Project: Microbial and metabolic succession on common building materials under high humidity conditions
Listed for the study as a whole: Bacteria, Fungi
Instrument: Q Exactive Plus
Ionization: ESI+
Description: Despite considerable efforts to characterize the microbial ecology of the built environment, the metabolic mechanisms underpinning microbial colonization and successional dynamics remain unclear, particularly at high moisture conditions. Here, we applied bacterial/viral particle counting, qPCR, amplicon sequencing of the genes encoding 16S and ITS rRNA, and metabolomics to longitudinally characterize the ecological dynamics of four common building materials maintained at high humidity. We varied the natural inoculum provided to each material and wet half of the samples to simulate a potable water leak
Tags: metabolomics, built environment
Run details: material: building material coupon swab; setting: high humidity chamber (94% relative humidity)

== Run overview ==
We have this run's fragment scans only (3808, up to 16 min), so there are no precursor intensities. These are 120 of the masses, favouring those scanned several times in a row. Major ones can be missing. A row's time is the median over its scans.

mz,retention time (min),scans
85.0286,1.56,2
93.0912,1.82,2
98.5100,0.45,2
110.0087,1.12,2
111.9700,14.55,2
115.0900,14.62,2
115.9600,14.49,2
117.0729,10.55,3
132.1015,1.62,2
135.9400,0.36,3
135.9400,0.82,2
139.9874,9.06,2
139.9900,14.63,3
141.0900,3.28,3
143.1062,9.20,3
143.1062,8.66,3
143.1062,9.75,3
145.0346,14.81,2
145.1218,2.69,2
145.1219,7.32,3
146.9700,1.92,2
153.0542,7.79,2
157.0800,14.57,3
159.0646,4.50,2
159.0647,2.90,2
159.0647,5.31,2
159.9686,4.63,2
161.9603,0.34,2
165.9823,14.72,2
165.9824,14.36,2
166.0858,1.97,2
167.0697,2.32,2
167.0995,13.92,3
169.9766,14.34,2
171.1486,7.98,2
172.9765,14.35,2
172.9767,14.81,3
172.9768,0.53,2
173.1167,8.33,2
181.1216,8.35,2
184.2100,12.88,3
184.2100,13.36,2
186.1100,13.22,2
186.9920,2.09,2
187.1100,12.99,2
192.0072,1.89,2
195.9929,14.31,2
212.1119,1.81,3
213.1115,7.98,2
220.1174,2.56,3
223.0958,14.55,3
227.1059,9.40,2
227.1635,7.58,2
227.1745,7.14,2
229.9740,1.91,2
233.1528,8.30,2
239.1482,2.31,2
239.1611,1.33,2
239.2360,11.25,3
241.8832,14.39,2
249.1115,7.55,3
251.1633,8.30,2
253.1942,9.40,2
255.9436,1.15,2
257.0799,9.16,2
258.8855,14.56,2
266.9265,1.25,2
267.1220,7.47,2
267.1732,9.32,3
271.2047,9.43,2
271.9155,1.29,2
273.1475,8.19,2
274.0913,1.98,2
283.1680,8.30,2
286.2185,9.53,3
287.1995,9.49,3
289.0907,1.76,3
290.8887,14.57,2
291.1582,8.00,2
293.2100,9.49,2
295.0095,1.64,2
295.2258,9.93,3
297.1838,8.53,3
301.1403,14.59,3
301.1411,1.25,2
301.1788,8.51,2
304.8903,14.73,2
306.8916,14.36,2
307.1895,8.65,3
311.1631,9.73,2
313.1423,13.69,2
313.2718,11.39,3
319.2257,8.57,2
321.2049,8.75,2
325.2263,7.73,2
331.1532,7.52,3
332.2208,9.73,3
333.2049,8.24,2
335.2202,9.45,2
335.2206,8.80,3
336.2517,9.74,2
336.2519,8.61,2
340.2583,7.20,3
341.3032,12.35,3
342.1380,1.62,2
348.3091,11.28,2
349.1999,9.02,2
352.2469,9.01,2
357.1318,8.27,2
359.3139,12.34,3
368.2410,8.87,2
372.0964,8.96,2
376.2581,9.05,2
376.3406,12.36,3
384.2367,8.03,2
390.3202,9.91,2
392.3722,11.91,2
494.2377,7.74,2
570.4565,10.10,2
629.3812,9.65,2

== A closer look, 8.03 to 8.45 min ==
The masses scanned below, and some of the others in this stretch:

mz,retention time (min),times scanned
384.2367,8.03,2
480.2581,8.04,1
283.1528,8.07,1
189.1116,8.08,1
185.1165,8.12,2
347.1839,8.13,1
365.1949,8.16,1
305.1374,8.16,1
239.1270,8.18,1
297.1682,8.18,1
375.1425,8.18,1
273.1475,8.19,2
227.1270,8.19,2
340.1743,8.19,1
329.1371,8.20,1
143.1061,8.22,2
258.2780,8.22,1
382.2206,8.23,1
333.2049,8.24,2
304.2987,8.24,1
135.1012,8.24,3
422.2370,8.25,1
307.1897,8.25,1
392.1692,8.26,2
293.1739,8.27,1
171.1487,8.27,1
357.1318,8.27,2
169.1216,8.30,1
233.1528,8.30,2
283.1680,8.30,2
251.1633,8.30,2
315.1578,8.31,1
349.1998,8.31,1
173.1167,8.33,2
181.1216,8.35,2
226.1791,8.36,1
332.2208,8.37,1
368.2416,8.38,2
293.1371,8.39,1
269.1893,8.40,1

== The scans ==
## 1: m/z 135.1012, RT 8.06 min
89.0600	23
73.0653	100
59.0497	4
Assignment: Ion formula C6H15O3+; adduct and structure open.
Peak assignments: 89.0600 = C4H9O2+ loss of C2H6O; 73.0653 = C4H9O+ loss of C2H6O2

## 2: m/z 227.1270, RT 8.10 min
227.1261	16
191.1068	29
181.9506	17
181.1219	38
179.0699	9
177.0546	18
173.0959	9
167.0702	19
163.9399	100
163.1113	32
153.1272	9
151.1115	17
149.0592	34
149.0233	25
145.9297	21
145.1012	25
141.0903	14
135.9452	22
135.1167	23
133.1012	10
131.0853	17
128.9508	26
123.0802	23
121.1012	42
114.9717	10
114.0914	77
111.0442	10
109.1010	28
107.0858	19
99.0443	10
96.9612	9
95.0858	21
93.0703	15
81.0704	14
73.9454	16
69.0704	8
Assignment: Ion C12H19O4+, likely [M+H]+ of C12H18O4; structure open. A better scan would help confirm this.
Peak assignments: 227.1261 = C12H19O4+ (precursor); 191.1068 = C12H15O2+ loss of 2 H2O; 181.1219 = C11H17O2+ loss of CH2O2; 179.0699 = C10H11O3+; 173.0959 = C12H13O+ loss of 3 H2O; 167.0702 = C9H11O3+ loss of C3H8O; 163.1113 = C11H15O+ loss of CH2O2 + H2O; 153.1272 = C10H17O+ loss of C2H2O3; 151.1115 = C10H15O+ loss of C2H4O3; 149.0592 = C9H9O2+; 145.1012 = C11H13+; 141.0903 = C8H13O2+ loss of C4H6O2; 135.1167 = C10H15+ loss of C2H4O4; 133.1012 = C10H13+ loss of C2H6O4; 131.0853 = C10H11+; 123.0802 = C8H11O+; 121.1012 = C9H13+; 111.0442 = C6H7O2+; 109.1010 = C8H13+; 107.0858 = C8H11+; 99.0443 = C5H7O2+; 95.0858 = C7H11+; 93.0703 = C7H9+; 81.0704 = C6H9+; 69.0704 = C5H9+

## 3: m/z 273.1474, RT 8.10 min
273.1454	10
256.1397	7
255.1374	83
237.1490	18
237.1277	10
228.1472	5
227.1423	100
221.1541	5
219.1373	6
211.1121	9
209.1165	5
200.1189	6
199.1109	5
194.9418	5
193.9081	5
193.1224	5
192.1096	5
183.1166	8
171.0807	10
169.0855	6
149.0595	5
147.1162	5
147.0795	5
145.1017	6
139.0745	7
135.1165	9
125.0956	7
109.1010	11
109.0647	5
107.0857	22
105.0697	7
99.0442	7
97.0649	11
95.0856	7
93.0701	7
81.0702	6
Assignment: Ion formula C17H21O3+; adduct and structure open.
Peak assignments: 273.1454 = C17H21O3+ (precursor); 255.1374 = C17H19O2+ loss of H2O; 237.1277 = C17H17O+ loss of 2 H2O; 227.1423 = C16H19O+ loss of CH2O2; 219.1373 = C14H19O2+ loss of C3H2O; 211.1121 = C15H15O+ loss of C2H6O2; 209.1165 = C12H17O3+ loss of C5H4; 199.1109 = C14H15O+ loss of C3H6O2; 193.1224 = C12H17O2+ loss of C5H4O; 183.1166 = C14H15+ loss of C3H6O3; 171.0807 = C12H11O+; 169.0855 = C9H13O3+; 149.0595 = C9H9O2+; 147.1162 = C11H15+; 147.0795 = C10H11O+; 145.1017 = C11H13+; 139.0745 = C8H11O2+; 135.1165 = C10H15+; 125.0956 = C8H13O+; 109.1010 = C8H13+; 109.0647 = C7H9O+; 107.0857 = C8H11+; 105.0697 = C8H9+; 99.0442 = C5H7O2+; 97.0649 = C6H9O+; 95.0856 = C7H11+; 93.0701 = C7H9+; 81.0702 = C6H9+

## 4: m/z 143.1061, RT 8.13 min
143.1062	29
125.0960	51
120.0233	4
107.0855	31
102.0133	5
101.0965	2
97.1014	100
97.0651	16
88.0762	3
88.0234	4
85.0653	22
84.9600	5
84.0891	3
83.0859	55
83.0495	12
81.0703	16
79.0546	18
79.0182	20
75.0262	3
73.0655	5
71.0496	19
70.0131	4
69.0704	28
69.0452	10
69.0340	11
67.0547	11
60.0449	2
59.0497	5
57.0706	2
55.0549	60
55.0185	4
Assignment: Ion C8H15O2+, likely [M+H]+ of C8H14O2; structure open.
Peak assignments: 143.1062 = C8H15O2+ (precursor); 125.0960 = C8H13O+ loss of H2O; 107.0855 = C8H11+ loss of 2 H2O; 97.1014 = C7H13+ loss of CH2O2; 97.0651 = C6H9O+ loss of C2H6O; 85.0653 = C5H9O+ loss of C3H6O; 83.0859 = C6H11+ loss of C2H4O2; 83.0495 = C5H7O+ loss of C3H8O; 81.0703 = C6H9+ loss of C2H6O2; 79.0546 = C6H7+; 73.0655 = C4H9O+ loss of C4H6O; 71.0496 = C4H7O+ loss of C4H8O; 69.0704 = C5H9+ loss of C3H6O2; 69.0340 = C4H5O+ loss of C4H10O; 67.0547 = C5H7+ loss of C3H8O2; 59.0497 = C3H7O+ loss of C5H8O; 55.0549 = C4H7+ loss of C4H8O2
Structure candidates for C8H14O2 [M+H]+, most likely first: CCCC1CCCC(=O)O1: 15%; Cyclohexyl acetate, CC(=O)OC1CCCCC1: 7%; hex-2-enyl acetate, CCCC=CCOC(C)=O: 3%; none of these: 75%

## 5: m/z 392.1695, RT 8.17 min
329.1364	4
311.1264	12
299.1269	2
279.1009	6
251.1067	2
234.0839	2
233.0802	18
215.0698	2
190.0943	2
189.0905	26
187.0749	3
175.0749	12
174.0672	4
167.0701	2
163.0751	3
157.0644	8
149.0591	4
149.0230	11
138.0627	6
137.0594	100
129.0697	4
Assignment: Tentative: Nortrachelogenin (C20H22O7, [M+NH4]+), COc1cc(CC2COC(=O)C2(O)Cc2ccc(O)c(OC)c2)ccc1O, or a close isomer.
Peak assignments: 329.1364 = C19H21O5+ loss of CH5NO2; 311.1264 = C19H19O4+; 279.1009 = C18H15O3+; 251.1067 = C17H15O2+; 233.0802 = C13H13O4+; 189.0905 = C12H13O2+; 187.0749 = C12H11O2+; 175.0749 = C11H11O2+; 163.0751 = C10H11O2+; 157.0644 = C11H9O+; 149.0591 = C9H9O2+; 137.0594 = C8H9O2+; 129.0697 = C10H9+

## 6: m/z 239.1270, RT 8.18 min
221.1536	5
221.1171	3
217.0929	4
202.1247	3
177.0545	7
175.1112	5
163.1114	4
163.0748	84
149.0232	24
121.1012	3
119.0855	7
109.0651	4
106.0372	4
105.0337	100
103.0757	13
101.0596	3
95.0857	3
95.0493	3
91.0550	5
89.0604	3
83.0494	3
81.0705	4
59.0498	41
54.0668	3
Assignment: Ion C13H19O4+, likely [M+H]+ of C13H18O4; structure open.
Peak assignments: 177.0545 = C10H9O3+; 175.1112 = C12H15O+ loss of CH2O2 + H2O; 163.1114 = C11H15O+ loss of C2H4O3; 163.0748 = C10H11O2+ loss of C3H8O2; 119.0855 = C9H11+; 105.0337 = C7H5O+; 103.0757 = C5H11O2+; 91.0550 = C7H7+; 59.0498 = C3H7O+
Structure candidates for C13H18O4 [M+H]+, most likely first: 2-[2-(2-methoxyethoxy)ethoxy]-1-phenylethanone, COCCOCCOCC(=O)c1ccccc1: 14%; 1-(2-hydroxypropoxy)propan-2-yl benzoate, CC(O)COCC(C)OC(=O)c1ccccc1: 9%; none of these: 77%

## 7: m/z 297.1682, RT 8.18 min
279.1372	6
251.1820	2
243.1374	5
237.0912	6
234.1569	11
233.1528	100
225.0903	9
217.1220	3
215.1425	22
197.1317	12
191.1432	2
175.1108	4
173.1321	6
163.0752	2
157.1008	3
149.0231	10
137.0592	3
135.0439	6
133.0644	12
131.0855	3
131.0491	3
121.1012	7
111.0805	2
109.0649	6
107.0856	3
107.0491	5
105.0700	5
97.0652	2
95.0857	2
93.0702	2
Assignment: Ion C16H25O5+, likely [M+H]+ of C16H24O5; structure open.
Peak assignments: 243.1374 = C16H19O2+ loss of 3 H2O; 233.1528 = C15H21O2+ loss of CH2O2 + H2O; 215.1425 = C15H19O+; 197.1317 = C15H17+; 175.1108 = C12H15O+; 173.1321 = C13H17+; 149.0231 = C8H5O3+; 135.0439 = C8H7O2+; 133.0644 = C9H9O+; 121.1012 = C9H13+; 109.0649 = C7H9O+; 107.0491 = C7H7O+; 105.0700 = C8H9+

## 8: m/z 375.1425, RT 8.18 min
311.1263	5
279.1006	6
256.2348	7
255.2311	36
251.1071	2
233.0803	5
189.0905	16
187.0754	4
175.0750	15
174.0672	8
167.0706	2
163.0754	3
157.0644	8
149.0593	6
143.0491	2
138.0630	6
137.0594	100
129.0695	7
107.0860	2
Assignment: Elutes with scan 5, and together they fit one molecule, C20H22O7, as [M+NH4]+ there and [M+H]+ here. Tentatively Nortrachelogenin, COc1cc(CC2COC(=O)C2(O)Cc2ccc(O)c(OC)c2)ccc1O or a related isomer (C20H22O7, [M+H]+).
Peak assignments: 311.1263 = C19H19O4+ loss of CH2O2 + H2O; 279.1006 = C18H15O3+; 233.0803 = C13H13O4+; 189.0905 = C12H13O2+; 175.0750 = C11H11O2+; 157.0644 = C11H9O+; 149.0593 = C9H9O2+; 137.0594 = C8H9O2+; 129.0695 = C10H9+
Structure candidates for C20H22O7 [M+H]+, most likely first: Nortrachelogenin, COc1cc(CC2COC(=O)C2(O)Cc2ccc(O)c(OC)c2)ccc1O: 34%; Hydroxymatairesinol, COc1cc(CC2C(=O)OCC2C(O)c2ccc(O)c(OC)c2)ccc1O: 7%; COc1cc(CC2(O)CC(c3ccc(O)c(OC)c3)COC2=O)ccc1O: 4%; none of these: 55%

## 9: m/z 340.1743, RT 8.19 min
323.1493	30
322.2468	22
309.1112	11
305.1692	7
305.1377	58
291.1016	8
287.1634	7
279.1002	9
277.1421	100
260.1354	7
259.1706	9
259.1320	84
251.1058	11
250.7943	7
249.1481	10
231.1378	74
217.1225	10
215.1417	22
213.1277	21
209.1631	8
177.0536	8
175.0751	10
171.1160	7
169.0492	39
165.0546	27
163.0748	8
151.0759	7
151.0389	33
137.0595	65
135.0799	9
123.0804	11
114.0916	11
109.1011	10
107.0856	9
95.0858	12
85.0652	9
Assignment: Ion formula C17H26NO6+; adduct and structure open.
Peak assignments: 323.1493 = C17H23O6+ loss of NH3; 305.1377 = C17H21O5+ loss of H2O + NH3; 277.1421 = C16H21O4+ loss of CH5NO2; 259.1320 = C16H19O3+; 251.1058 = C17H15O2+; 249.1481 = C15H21O3+ loss of C2H5NO3; 231.1378 = C15H19O2+; 217.1225 = C14H17O2+; 215.1417 = C15H19O+; 213.1277 = C15H17O+; 177.0536 = C10H9O3+; 175.0751 = C11H11O2+; 171.1160 = C13H15+; 169.0492 = C8H9O4+; 165.0546 = C9H9O3+; 163.0748 = C10H11O2+; 151.0759 = C9H11O2+; 151.0389 = C8H7O3+; 137.0595 = C8H9O2+; 135.0799 = C9H11O+; 123.0804 = C8H11O+; 109.1011 = C8H13+; 107.0856 = C8H11+; 95.0858 = C7H11+; 85.0652 = C5H9O+

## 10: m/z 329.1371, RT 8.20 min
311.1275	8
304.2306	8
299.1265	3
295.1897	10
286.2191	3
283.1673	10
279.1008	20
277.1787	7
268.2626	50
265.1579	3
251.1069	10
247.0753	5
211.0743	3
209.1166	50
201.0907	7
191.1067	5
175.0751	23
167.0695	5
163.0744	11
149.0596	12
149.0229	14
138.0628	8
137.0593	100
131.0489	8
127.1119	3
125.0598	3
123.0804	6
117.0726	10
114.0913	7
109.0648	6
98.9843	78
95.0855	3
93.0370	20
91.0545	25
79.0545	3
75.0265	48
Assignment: Ion C19H21O5+, likely [M+H]+ of C19H20O5; structure open.
Peak assignments: 311.1275 = C19H19O4+ loss of H2O; 279.1008 = C18H15O3+; 251.1069 = C17H15O2+ loss of C2H6O3; 247.0753 = C17H11O2+; 209.1166 = C12H17O3+; 201.0907 = C13H13O2+; 191.1067 = C12H15O2+; 175.0751 = C11H11O2+; 167.0695 = C9H11O3+; 163.0744 = C10H11O2+; 149.0596 = C9H9O2+; 149.0229 = C8H5O3+; 137.0593 = C8H9O2+; 131.0489 = C9H7O+; 123.0804 = C8H11O+; 109.0648 = C7H9O+; 91.0545 = C7H7+

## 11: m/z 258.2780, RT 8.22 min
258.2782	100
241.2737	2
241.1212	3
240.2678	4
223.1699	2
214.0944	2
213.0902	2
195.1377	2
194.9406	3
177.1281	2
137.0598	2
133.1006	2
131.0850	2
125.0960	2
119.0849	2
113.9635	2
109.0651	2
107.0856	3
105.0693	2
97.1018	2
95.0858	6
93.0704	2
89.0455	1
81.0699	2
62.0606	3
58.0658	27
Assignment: Ion formula C16H36NO+; adduct and structure open.
Peak assignments: 258.2782 = C16H36NO+ (precursor); 240.2678 = C16H34N+ loss of H2O; 97.1018 = C7H13+; 95.0858 = C7H11+; 81.0699 = C6H9+; 62.0606 = C2H8NO+; 58.0658 = C3H8N+

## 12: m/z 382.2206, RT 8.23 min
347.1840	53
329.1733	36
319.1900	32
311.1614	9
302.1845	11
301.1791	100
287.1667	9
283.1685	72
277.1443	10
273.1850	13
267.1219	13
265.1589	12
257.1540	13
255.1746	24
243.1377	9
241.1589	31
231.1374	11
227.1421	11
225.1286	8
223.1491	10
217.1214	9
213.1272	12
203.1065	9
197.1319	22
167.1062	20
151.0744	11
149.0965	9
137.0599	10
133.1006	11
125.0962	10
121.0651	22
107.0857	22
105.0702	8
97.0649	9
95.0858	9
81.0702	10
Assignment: Ion C20H32NO6+, likely [M+NH4]+ of C20H28O6; structure open.
Peak assignments: 347.1840 = C20H27O5+ loss of H2O + NH3; 329.1733 = C20H25O4+ loss of 2 H2O + NH3; 319.1900 = C19H27O4+ loss of CH5NO2; 301.1791 = C19H25O3+; 283.1685 = C19H23O2+; 277.1443 = C16H21O4+; 273.1850 = C18H25O2+; 267.1219 = C14H19O5+; 265.1589 = C19H21O+; 257.1540 = C17H21O2+; 255.1746 = C18H23O+; 241.1589 = C17H21O+; 231.1374 = C15H19O2+; 223.1491 = C17H19+; 217.1214 = C14H17O2+; 203.1065 = C13H15O2+; 197.1319 = C15H17+; 167.1062 = C10H15O2+; 151.0744 = C9H11O2+; 149.0965 = C10H13O+; 137.0599 = C8H9O2+; 133.1006 = C10H13+; 125.0962 = C8H13O+; 121.0651 = C8H9O+; 107.0857 = C8H11+; 105.0702 = C8H9+; 97.0649 = C6H9O+; 95.0858 = C7H11+; 81.0702 = C6H9+

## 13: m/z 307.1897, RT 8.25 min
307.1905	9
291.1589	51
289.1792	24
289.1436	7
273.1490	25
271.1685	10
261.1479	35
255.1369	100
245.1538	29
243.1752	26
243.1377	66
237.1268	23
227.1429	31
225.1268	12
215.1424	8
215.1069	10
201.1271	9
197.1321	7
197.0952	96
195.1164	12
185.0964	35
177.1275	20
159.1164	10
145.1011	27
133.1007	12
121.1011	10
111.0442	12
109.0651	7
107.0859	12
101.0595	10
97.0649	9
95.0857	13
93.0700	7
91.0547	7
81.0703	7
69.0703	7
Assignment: Ion formula C18H27O4+; adduct and structure open.
Peak assignments: 307.1905 = C18H27O4+ (precursor); 291.1589 = C17H23O4+ loss of CH4; 289.1792 = C18H25O3+ loss of H2O; 273.1490 = C17H21O3+; 271.1685 = C18H23O2+ loss of 2 H2O; 261.1479 = C16H21O3+ loss of C2H6O; 255.1369 = C17H19O2+; 245.1538 = C16H21O2+ loss of C2H6O2; 243.1752 = C17H23O+ loss of CH2O2 + H2O; 243.1377 = C16H19O2+; 237.1268 = C17H17O+; 227.1429 = C16H19O+; 225.1268 = C16H17O+; 215.1424 = C15H19O+ loss of C3H8O3; 201.1271 = C14H17O+; 197.1321 = C15H17+; 195.1164 = C15H15+; 177.1275 = C12H17O+; 159.1164 = C12H15+; 145.1011 = C11H13+; 133.1007 = C10H13+; 121.1011 = C9H13+; 111.0442 = C6H7O2+; 109.0651 = C7H9O+; 107.0859 = C8H11+; 101.0595 = C5H9O2+; 97.0649 = C6H9O+; 95.0857 = C7H11+; 93.0700 = C7H9+; 91.0547 = C7H7+; 81.0703 = C6H9+; 69.0703 = C5H9+

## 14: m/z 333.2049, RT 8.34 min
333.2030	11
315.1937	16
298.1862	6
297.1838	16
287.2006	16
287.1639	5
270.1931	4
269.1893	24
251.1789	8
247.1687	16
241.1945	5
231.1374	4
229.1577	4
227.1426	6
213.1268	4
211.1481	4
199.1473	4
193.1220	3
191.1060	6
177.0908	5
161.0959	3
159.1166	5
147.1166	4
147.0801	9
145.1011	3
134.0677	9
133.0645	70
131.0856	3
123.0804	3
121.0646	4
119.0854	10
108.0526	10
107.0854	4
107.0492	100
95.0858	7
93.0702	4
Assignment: Ion formula C20H29O4+; adduct and structure open.
Peak assignments: 333.2030 = C20H29O4+ (precursor); 315.1937 = C20H27O3+ loss of H2O; 297.1838 = C20H25O2+ loss of 2 H2O; 287.2006 = C19H27O2+ loss of CH2O2; 287.1639 = C18H23O3+ loss of C2H6O; 269.1893 = C19H25O+ loss of CH2O2 + H2O; 251.1789 = C19H23+; 247.1687 = C16H23O2+ loss of C4H6O2; 241.1945 = C18H25+ loss of C2H4O4; 231.1374 = C15H19O2+; 229.1577 = C16H21O+; 227.1426 = C16H19O+; 191.1060 = C12H15O2+; 177.0908 = C11H13O2+; 159.1166 = C12H15+; 147.1166 = C11H15+; 147.0801 = C10H11O+; 133.0645 = C9H9O+; 121.0646 = C8H9O+; 119.0854 = C9H11+; 107.0854 = C8H11+; 107.0492 = C7H7O+; 95.0858 = C7H11+

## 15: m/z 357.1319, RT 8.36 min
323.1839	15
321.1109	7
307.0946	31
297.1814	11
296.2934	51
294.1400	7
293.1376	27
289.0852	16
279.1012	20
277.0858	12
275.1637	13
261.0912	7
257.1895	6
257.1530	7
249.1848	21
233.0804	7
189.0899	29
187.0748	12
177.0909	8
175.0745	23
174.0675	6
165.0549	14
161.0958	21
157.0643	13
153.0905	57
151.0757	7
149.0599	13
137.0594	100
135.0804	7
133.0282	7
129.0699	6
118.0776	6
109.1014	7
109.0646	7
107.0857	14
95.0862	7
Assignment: Ion C20H21O6+, likely [M+H]+ of C20H20O6; structure open.
Peak assignments: 321.1109 = C20H17O4+ loss of 2 H2O; 307.0946 = C19H15O4+; 289.0852 = C19H13O3+; 279.1012 = C18H15O3+ loss of C2H6O3; 277.0858 = C18H13O3+; 261.0912 = C18H13O2+; 257.1530 = C17H21O2+ loss of C3O4; 233.0804 = C13H13O4+; 189.0899 = C12H13O2+; 187.0748 = C12H11O2+; 177.0909 = C11H13O2+; 175.0745 = C11H11O2+; 165.0549 = C9H9O3+; 161.0958 = C11H13O+; 157.0643 = C11H9O+; 153.0905 = C9H13O2+; 151.0757 = C9H11O2+; 149.0599 = C9H9O2+; 137.0594 = C8H9O2+; 135.0804 = C9H11O+; 133.0282 = C8H5O2+; 129.0699 = C10H9+; 109.1014 = C8H13+; 109.0646 = C7H9O+; 107.0857 = C8H11+; 95.0862 = C7H11+
Structure candidates, most likely first: Conidendrin, COc1cc(C2c3cc(O)c(OC)cc3CC3C(=O)OCC32)ccc1O as [M+H]+: 40%; Acutissimalignan b, COc1cc(C=C2C(=O)OCC2Cc2ccc(O)c(OC)c2)ccc1O as [M+H]+: 19%; Pluviatilol, COc1cc(C2OCC3C(c4ccc5c(c4)OCO5)OCC23)ccc1O as [M+H]+: 12%; Hydroxymatairesinol, COc1cc(CC2C(=O)OCC2C(O)c2ccc(O)c(OC)c2)ccc1O as [M+H-H2O]+: 5%; Pluviatolide, COc1cc(CC2C(=O)OCC2Cc2ccc3c(c2)OCO3)ccc1O as [M+H]+: 4%; none of these: 20%

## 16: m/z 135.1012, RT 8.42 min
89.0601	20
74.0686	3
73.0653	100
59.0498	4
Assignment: Ion formula C6H15O3+; adduct and structure open.
Peak assignments: 89.0601 = C4H9O2+ loss of C2H6O; 73.0653 = C4H9O+ loss of C2H6O2; 59.0498 = C3H7O+ loss of C3H8O2

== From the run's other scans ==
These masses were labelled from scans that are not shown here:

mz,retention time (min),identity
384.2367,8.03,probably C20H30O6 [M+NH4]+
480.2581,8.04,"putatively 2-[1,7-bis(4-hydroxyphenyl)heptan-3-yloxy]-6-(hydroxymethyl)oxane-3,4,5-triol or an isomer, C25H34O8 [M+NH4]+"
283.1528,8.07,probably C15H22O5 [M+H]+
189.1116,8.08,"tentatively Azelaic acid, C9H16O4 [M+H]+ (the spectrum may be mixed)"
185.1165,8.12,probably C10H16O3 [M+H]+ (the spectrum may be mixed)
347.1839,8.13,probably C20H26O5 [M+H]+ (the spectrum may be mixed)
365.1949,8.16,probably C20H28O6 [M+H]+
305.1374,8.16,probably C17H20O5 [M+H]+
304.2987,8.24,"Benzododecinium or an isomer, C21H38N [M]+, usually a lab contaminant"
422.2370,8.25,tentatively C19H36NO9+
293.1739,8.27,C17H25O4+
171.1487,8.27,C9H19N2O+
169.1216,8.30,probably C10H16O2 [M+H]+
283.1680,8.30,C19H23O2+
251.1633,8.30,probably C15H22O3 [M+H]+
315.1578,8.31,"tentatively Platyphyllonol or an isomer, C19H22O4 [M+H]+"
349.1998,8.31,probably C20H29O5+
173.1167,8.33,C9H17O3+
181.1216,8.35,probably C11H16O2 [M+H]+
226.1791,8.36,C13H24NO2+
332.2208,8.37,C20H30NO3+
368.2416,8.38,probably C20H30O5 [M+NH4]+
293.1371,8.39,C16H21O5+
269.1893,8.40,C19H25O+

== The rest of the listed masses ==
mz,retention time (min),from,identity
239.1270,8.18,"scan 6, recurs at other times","probably C13H18O4 [M+H]+ (perhaps background, or a peak's tail)"
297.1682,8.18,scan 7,probably C16H24O5 [M+H]+
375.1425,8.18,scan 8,"tentatively Nortrachelogenin or an isomer, C20H22O7 [M+H]+"
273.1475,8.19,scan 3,C17H21O3+
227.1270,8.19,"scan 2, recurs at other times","probably C12H18O4 [M+H]+ (perhaps background, or a peak's tail)"
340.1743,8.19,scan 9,C17H26NO6+
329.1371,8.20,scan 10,probably C19H20O5 [M+H]+
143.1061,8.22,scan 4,probably C8H14O2 [M+H]+
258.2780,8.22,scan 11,C16H36NO+
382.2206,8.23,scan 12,probably C20H28O6 [M+NH4]+
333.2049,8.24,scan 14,C20H29O4+
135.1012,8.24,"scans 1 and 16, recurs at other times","C6H15O3+ (perhaps background, or a peak's tail)"
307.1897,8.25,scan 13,C18H27O4+
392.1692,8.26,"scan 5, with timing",probably [M+NH4]+ of the molecule that gives 375.1425 (tentatively Nortrachelogenin or an isomer)
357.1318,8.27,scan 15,probably C20H20O6 [M+H]+
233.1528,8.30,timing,probably [M+H-H2O]+ of the molecule that gives 251.1633 (C15H22O3)

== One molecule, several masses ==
- At 8.18 min, 2 masses probably come from one molecule, tentatively Nortrachelogenin or an isomer (C20H22O7): 375.1425 [M+H]+ and 392.1692 [M+NH4]+.
- At 8.30 min, 2 masses probably come from one molecule, C15H22O3: 251.1633 [M+H]+ and 233.1528 [M+H-H2O]+.